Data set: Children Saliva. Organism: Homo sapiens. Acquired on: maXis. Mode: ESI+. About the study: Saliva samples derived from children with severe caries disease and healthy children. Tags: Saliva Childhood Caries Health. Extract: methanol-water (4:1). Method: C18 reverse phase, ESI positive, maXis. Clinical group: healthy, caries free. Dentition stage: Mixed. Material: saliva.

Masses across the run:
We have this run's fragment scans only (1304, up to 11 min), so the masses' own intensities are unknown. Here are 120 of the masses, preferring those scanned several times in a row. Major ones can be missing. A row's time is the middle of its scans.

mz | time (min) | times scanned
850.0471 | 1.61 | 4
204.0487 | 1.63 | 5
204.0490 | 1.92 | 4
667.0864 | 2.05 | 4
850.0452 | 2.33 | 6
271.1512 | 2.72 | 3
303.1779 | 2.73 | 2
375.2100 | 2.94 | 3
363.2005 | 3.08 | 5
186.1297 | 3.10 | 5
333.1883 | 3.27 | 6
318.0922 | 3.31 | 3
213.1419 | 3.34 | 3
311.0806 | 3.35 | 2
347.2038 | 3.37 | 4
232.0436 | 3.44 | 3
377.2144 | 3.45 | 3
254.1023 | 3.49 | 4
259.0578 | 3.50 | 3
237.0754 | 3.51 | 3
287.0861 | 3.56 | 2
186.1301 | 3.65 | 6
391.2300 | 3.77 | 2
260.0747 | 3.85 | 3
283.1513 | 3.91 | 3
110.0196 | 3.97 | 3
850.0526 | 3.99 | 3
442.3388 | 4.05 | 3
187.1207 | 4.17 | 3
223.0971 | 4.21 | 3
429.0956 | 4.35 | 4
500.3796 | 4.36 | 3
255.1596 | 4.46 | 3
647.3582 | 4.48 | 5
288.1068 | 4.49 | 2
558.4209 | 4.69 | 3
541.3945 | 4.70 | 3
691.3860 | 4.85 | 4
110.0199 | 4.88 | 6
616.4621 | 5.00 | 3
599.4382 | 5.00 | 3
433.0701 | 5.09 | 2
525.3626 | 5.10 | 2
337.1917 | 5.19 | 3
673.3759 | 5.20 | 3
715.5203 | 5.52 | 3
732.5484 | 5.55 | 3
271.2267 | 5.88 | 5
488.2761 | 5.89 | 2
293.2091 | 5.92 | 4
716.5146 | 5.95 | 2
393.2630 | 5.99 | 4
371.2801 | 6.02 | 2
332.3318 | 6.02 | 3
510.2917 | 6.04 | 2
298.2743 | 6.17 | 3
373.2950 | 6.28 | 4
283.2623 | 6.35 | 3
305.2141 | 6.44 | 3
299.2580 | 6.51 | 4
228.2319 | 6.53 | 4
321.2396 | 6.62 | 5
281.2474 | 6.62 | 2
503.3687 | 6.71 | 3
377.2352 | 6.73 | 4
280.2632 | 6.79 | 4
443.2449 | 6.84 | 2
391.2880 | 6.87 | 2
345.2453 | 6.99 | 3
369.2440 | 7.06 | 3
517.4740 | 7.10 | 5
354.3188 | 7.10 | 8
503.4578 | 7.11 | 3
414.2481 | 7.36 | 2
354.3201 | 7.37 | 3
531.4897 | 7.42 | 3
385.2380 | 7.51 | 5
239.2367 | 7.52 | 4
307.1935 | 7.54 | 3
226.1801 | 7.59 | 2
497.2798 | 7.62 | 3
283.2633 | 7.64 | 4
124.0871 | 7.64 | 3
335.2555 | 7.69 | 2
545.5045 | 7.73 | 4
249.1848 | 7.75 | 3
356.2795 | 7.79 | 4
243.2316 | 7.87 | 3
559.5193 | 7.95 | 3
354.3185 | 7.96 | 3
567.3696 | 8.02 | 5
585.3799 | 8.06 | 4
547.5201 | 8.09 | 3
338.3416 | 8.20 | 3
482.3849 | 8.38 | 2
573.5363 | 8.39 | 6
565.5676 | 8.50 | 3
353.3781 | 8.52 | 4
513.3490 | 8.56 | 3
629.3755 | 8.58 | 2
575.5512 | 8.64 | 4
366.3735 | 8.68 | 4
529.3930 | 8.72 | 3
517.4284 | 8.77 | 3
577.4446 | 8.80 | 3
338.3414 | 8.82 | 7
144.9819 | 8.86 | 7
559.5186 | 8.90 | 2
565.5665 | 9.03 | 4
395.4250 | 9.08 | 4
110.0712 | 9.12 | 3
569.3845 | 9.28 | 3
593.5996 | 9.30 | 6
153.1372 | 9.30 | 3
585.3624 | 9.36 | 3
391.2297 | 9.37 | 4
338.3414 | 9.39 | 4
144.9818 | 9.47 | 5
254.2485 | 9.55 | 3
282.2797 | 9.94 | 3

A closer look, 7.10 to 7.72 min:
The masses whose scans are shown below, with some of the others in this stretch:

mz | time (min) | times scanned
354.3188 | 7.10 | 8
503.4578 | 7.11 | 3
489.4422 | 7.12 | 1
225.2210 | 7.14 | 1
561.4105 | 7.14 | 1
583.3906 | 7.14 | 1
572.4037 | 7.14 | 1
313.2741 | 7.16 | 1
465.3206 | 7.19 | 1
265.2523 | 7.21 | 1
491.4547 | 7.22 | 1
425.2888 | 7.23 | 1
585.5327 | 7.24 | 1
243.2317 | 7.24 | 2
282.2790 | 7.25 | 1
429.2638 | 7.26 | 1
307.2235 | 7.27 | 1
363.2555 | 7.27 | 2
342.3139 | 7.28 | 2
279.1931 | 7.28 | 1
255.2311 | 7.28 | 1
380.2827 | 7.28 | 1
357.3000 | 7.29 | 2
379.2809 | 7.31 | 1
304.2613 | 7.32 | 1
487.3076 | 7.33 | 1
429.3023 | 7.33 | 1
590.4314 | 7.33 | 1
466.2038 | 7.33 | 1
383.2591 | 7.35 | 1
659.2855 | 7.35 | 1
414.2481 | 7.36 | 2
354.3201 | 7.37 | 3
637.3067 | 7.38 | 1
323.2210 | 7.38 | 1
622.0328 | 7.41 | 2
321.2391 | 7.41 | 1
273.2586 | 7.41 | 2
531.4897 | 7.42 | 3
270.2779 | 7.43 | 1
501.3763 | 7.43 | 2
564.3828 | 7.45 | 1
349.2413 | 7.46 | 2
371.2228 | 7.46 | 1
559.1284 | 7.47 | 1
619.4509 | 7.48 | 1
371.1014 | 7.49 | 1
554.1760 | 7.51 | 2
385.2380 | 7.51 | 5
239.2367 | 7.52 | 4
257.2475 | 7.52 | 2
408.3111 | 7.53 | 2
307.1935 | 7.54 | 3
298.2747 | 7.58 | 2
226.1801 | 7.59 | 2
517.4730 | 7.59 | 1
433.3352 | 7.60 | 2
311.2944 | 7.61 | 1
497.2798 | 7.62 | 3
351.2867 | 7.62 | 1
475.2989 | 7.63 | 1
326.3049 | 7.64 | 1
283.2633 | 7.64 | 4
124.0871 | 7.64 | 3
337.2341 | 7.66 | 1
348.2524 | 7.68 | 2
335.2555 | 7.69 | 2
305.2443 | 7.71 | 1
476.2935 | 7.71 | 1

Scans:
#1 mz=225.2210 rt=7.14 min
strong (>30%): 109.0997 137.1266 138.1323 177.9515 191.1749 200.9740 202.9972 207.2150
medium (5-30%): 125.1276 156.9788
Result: Ion formula probably C15H29O+. This scan alone may not settle the call. Much of the strong signal is not assigned to this ion.

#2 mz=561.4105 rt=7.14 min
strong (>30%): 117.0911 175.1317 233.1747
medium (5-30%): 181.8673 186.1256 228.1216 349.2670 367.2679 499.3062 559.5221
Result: Formula candidates: C29H57N2O8+ 0.10.

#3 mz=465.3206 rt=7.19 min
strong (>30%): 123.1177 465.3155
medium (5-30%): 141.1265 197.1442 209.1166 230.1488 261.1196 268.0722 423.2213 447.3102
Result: Precursor loses H2O to 447.3102. Fragments with one fitting formula: 123.1177 C9H15+.

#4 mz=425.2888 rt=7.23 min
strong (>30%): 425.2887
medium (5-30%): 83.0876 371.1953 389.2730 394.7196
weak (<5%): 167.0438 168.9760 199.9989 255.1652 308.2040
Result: Ion formula probably C22H42NaO6+. Another ion of the same compound would help confirm this.

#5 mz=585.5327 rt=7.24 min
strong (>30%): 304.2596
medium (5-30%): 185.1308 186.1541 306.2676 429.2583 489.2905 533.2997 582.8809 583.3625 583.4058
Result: Composition C36H70N2NaO2+; not identified further. Another ion of the same compound would help confirm this.
Peaks:
  m/z 304.2596 C18H35NNaO+

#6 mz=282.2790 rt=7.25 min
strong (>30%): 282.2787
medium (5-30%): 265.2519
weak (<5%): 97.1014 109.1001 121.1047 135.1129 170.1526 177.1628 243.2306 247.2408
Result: Likely the lipid FA 18:1 amide (C18H35NO, [M+H]+).
Peaks:
  m/z 97.1014 C7H13+ loss of C11H23NO
  m/z 109.1001 C8H13+ loss of C10H23NO
  m/z 247.2408 C18H31+ loss of H2O + NH3
  m/z 265.2519 C18H33O+ loss of NH3
  m/z 282.2787 C18H36NO+ precursor

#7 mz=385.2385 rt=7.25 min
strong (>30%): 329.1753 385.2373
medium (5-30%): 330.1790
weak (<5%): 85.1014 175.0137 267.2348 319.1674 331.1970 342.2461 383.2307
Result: Likely formula C19H38O4S ([M+Na]+, ion C19H38NaO4S+). Another ion of the same compound would help confirm this.
Peaks:
  m/z 329.1753 C15H30NaO4S+ loss of C4H8

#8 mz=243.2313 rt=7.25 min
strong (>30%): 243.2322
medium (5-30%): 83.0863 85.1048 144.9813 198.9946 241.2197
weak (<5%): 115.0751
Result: Composition C15H31O2+; not identified further. This scan alone may not settle the call.

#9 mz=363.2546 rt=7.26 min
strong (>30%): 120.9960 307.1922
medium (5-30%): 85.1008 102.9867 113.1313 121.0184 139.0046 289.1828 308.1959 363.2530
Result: Precursor loses C4H8 to 307.1922. Fragments with one fitting formula: 113.1313 C8H17+, 85.1008 C6H13+.

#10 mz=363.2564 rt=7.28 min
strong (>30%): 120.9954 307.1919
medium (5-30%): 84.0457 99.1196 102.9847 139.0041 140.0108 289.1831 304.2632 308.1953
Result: Likely formula C19H38O4S ([M+H]+, ion C19H39O4S+).
Peaks:
  m/z 102.9847 C3H3O2S+
  m/z 120.9954 C3H5O3S+
  m/z 289.1831 C15H29O3S+ loss of C4H10O
  m/z 307.1919 C15H31O4S+ loss of C4H8

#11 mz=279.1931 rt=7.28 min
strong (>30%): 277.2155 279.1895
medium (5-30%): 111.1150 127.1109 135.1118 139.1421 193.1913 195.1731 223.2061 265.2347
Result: Precursor loses C3H2O3 to 193.1913.

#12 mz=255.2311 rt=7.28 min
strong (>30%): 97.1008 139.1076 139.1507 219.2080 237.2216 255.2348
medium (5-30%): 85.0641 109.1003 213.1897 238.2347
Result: Likely formula C16H30O2 ([M+H]+, ion C16H31O2+).

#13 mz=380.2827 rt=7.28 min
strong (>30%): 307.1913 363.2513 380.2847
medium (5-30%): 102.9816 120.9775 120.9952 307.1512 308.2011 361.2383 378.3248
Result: Elutes with scan 10, and the two masses fit one molecule, C19H38O4S, as [M+H]+ there and [M+NH4]+ here. So this ion is probably C19H42NO4S+.

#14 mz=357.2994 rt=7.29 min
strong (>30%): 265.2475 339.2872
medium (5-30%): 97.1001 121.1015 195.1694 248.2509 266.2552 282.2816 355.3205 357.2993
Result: Composition C21H41O4+; not identified further.

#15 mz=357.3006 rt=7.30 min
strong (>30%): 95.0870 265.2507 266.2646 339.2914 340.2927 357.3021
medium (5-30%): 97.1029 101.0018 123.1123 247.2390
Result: Likely formula C21H40O4 ([M+H]+, ion C21H41O4+).

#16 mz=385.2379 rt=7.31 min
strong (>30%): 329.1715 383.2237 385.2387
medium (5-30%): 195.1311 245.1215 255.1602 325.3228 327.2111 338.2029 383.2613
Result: Ion formula probably C19H38NaO4S+. Another ion of the same compound would help confirm this.

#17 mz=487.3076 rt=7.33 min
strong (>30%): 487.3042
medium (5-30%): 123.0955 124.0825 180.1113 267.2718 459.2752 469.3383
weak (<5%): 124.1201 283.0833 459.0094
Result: Precursor loses C2H4 to 459.2752.

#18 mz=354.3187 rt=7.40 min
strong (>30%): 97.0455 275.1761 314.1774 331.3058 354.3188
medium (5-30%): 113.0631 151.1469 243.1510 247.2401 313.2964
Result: Unassigned.

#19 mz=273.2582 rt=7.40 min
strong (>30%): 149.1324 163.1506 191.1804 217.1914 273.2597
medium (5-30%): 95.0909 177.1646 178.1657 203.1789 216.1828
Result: Composition C20H33+; not identified further. Much of the strong signal is not assigned to this ion.

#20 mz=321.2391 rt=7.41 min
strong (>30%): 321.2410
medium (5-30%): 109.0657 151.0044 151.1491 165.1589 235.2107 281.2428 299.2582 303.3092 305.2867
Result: Ion formula probably C18H34NaO3+. Another ion of the same compound would help confirm this.

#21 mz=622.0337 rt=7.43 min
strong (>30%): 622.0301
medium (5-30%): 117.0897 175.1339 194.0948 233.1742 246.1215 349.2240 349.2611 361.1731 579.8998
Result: No confident match or formula.

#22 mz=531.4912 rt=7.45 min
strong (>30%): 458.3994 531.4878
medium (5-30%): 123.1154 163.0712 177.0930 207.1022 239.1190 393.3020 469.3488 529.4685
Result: Ion formula probably C34H63N2O2+. This scan alone may not settle the call.

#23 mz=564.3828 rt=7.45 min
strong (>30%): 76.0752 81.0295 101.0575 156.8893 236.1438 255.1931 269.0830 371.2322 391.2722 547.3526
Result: Precursor loses NH3 to 547.3526. Fragments with one fitting formula: 76.0752 C3H10NO+. Formula candidates: C31H54N3O4S+ 0.10.

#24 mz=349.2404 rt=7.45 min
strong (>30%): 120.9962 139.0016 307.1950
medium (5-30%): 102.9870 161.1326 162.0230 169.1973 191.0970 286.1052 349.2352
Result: Fragments with one fitting formula: 161.1326 C12H17+. Formula candidates: C18H37O4S+ 0.28.

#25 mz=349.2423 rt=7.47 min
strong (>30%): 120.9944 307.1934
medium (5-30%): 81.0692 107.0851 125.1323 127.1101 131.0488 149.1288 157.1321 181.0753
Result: Precursor loses C3H6 to 307.1934. Fragments with one fitting formula: 125.1323 C9H17+, 107.0851 C8H11+, 81.0692 C6H9+.

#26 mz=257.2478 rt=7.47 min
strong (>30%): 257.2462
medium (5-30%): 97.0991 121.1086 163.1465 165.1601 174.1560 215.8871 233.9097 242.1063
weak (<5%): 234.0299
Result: Ion formula probably C16H33O2+.

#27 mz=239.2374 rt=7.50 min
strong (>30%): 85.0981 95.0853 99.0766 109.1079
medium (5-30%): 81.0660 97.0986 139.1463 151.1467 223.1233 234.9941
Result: Composition C16H31O+; not identified further. This scan alone may not settle the call. Much of the strong signal is not assigned to this ion.

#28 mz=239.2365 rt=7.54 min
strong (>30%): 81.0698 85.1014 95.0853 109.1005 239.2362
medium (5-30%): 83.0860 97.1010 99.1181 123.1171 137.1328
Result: Composition C16H31O+; not identified further.
Peaks:
  m/z 81.0698 C6H9+ loss of C10H22O
  m/z 83.0860 C6H11+ loss of C10H20O
  m/z 85.1014 C6H13+ loss of C10H18O
  m/z 95.0853 C7H11+ loss of C9H20O
  m/z 97.1010 C7H13+ loss of C9H18O
  m/z 109.1005 C8H13+ loss of C8H18O
  m/z 123.1171 C9H15+ loss of C7H16O
  m/z 137.1328 C10H17+ loss of C6H14O
  m/z 239.2362 C16H31O+ precursor

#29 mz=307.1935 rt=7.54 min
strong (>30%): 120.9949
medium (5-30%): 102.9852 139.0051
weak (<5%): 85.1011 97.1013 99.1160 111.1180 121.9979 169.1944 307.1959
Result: Likely formula C15H30O4S ([M+H]+, ion C15H31O4S+). Class: Sulfonyls.
Peaks:
  m/z 102.9852 C3H3O2S+
  m/z 120.9949 C3H5O3S+ loss of C12H26O
  m/z 139.0051 C3H7O4S+ loss of C12H24
  m/z 307.1959 C15H31O4S+ precursor

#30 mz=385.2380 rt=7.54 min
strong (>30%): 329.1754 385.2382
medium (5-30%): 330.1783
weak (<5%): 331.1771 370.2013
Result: Ion formula probably C24H33O4+. This scan alone may not settle the call.
Peaks:
  m/z 329.1754 C20H25O4+ loss of C4H8
  m/z 385.2382 C24H33O4+ precursor

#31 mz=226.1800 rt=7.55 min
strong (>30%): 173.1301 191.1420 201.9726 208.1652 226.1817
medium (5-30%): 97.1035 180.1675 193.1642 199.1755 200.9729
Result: Ion formula probably C13H24NO2+. Much of the strong signal is not assigned to this ion.

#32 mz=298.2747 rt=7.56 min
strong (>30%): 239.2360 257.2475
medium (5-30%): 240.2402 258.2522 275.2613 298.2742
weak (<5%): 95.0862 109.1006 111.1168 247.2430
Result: Composition C18H36NO2+; not identified further.
Peaks:
  m/z 239.2360 C16H31O+ loss of C2H5NO
  m/z 257.2475 C16H33O2+ loss of C2H3N
  m/z 298.2742 C18H36NO2+ precursor

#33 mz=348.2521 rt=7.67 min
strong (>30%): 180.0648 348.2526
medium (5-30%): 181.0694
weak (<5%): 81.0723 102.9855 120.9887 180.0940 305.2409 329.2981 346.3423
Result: Ion formula probably C21H34NO3+. This scan alone may not settle the call.
Peaks:
  m/z 180.0648 C9H10NO3+ loss of C12H24
  m/z 348.2526 C21H34NO3+ precursor

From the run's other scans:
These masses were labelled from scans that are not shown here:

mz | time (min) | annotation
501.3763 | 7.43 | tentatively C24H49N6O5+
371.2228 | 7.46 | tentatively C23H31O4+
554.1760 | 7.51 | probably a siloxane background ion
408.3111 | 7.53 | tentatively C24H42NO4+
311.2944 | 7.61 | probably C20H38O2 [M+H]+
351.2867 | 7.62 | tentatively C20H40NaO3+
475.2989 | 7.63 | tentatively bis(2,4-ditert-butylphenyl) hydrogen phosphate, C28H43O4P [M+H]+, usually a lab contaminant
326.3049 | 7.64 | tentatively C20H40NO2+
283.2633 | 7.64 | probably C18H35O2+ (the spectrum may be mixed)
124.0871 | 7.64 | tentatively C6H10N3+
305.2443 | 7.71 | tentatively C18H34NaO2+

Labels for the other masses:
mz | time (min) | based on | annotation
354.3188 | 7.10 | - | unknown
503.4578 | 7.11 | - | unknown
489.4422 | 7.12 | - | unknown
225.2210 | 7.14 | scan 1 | tentatively C15H29O+ (the spectrum may be mixed)
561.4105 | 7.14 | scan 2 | unknown
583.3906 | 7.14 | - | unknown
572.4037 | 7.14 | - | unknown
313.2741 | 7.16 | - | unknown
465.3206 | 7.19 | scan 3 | unknown
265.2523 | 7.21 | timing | probably [M+H-NH3]+ of the molecule that gives 282.2790 (likely FA 18:1 amide), usually a lab contaminant
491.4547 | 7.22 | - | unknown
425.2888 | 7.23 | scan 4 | tentatively C22H42NaO6+
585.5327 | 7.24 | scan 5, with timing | probably [2M+Na]+ of the molecule that gives 282.2790 (likely FA 18:1 amide), usually a lab contaminant
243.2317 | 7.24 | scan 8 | probably C15H31O2+
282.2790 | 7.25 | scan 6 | likely FA 18:1 amide, C18H35NO [M+H]+, usually a lab contaminant
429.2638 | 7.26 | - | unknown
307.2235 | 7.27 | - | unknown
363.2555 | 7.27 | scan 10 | probably C19H38O4S [M+H]+
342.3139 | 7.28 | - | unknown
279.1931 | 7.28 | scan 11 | unknown
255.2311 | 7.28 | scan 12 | probably C16H30O2 [M+H]+
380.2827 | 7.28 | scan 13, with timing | probably [M+NH4]+ of the molecule that gives 363.2555 (C19H38O4S)
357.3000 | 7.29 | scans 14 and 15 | probably C21H40O4 [M+H]+
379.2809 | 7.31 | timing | probably [M+Na]+ of the molecule that gives 357.3000 (C21H40O4)
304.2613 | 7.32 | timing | probably [M+Na]+ of the molecule that gives 282.2790 (likely FA 18:1 amide), usually a lab contaminant
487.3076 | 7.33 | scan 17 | unknown
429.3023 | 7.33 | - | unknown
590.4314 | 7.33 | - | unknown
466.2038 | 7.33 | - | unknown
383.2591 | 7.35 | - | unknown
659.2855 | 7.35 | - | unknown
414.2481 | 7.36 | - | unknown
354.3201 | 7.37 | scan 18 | unknown
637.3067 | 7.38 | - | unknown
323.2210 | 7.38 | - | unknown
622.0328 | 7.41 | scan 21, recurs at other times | unknown (perhaps background, or a peak's tail)
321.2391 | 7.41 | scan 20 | tentatively C18H34NaO3+
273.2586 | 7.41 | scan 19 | probably C20H33+ (the spectrum may be mixed)
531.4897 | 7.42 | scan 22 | tentatively C34H63N2O2+
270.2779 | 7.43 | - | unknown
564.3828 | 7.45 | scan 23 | unknown
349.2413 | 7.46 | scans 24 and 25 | unknown
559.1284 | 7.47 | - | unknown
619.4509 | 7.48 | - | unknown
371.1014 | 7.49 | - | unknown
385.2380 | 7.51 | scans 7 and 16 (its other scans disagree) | probably C19H38O4S [M+Na]+
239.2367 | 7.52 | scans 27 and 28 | probably C16H31O+ (the spectrum may be mixed)
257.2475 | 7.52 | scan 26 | tentatively C16H33O2+
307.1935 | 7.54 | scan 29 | probably C15H30O4S [M+H]+
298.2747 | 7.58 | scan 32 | C18H36NO2+
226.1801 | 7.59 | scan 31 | tentatively C13H24NO2+ (the spectrum may be mixed)
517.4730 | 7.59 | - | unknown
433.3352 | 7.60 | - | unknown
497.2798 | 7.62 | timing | probably [M+Na]+ of the molecule that gives 475.2989 (C28H43O4P), usually a lab contaminant
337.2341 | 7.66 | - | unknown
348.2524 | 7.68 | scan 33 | tentatively C21H34NO3+
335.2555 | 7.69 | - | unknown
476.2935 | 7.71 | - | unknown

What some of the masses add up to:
- At 7.25 min, 4 masses probably come from one molecule, likely FA 18:1 amide (C18H35NO), usually a lab contaminant: 282.2790 [M+H]+, 304.2613 [M+Na]+, 585.5327 [2M+Na]+ and 265.2523 [M+H-NH3]+.
- At 7.27 min, 2 masses probably come from one molecule, C19H38O4S: 363.2555 [M+H]+ and 380.2827 [M+NH4]+.
- At 7.29 min, 2 masses probably come from one molecule, C21H40O4: 357.3000 [M+H]+ and 379.2809 [M+Na]+.
- At 7.63 min, 2 masses probably come from one molecule, tentatively bis(2,4-ditert-butylphenyl) hydrogen phosphate (C28H43O4P), usually a lab contaminant: 475.2989 [M+H]+ and 497.2798 [M+Na]+.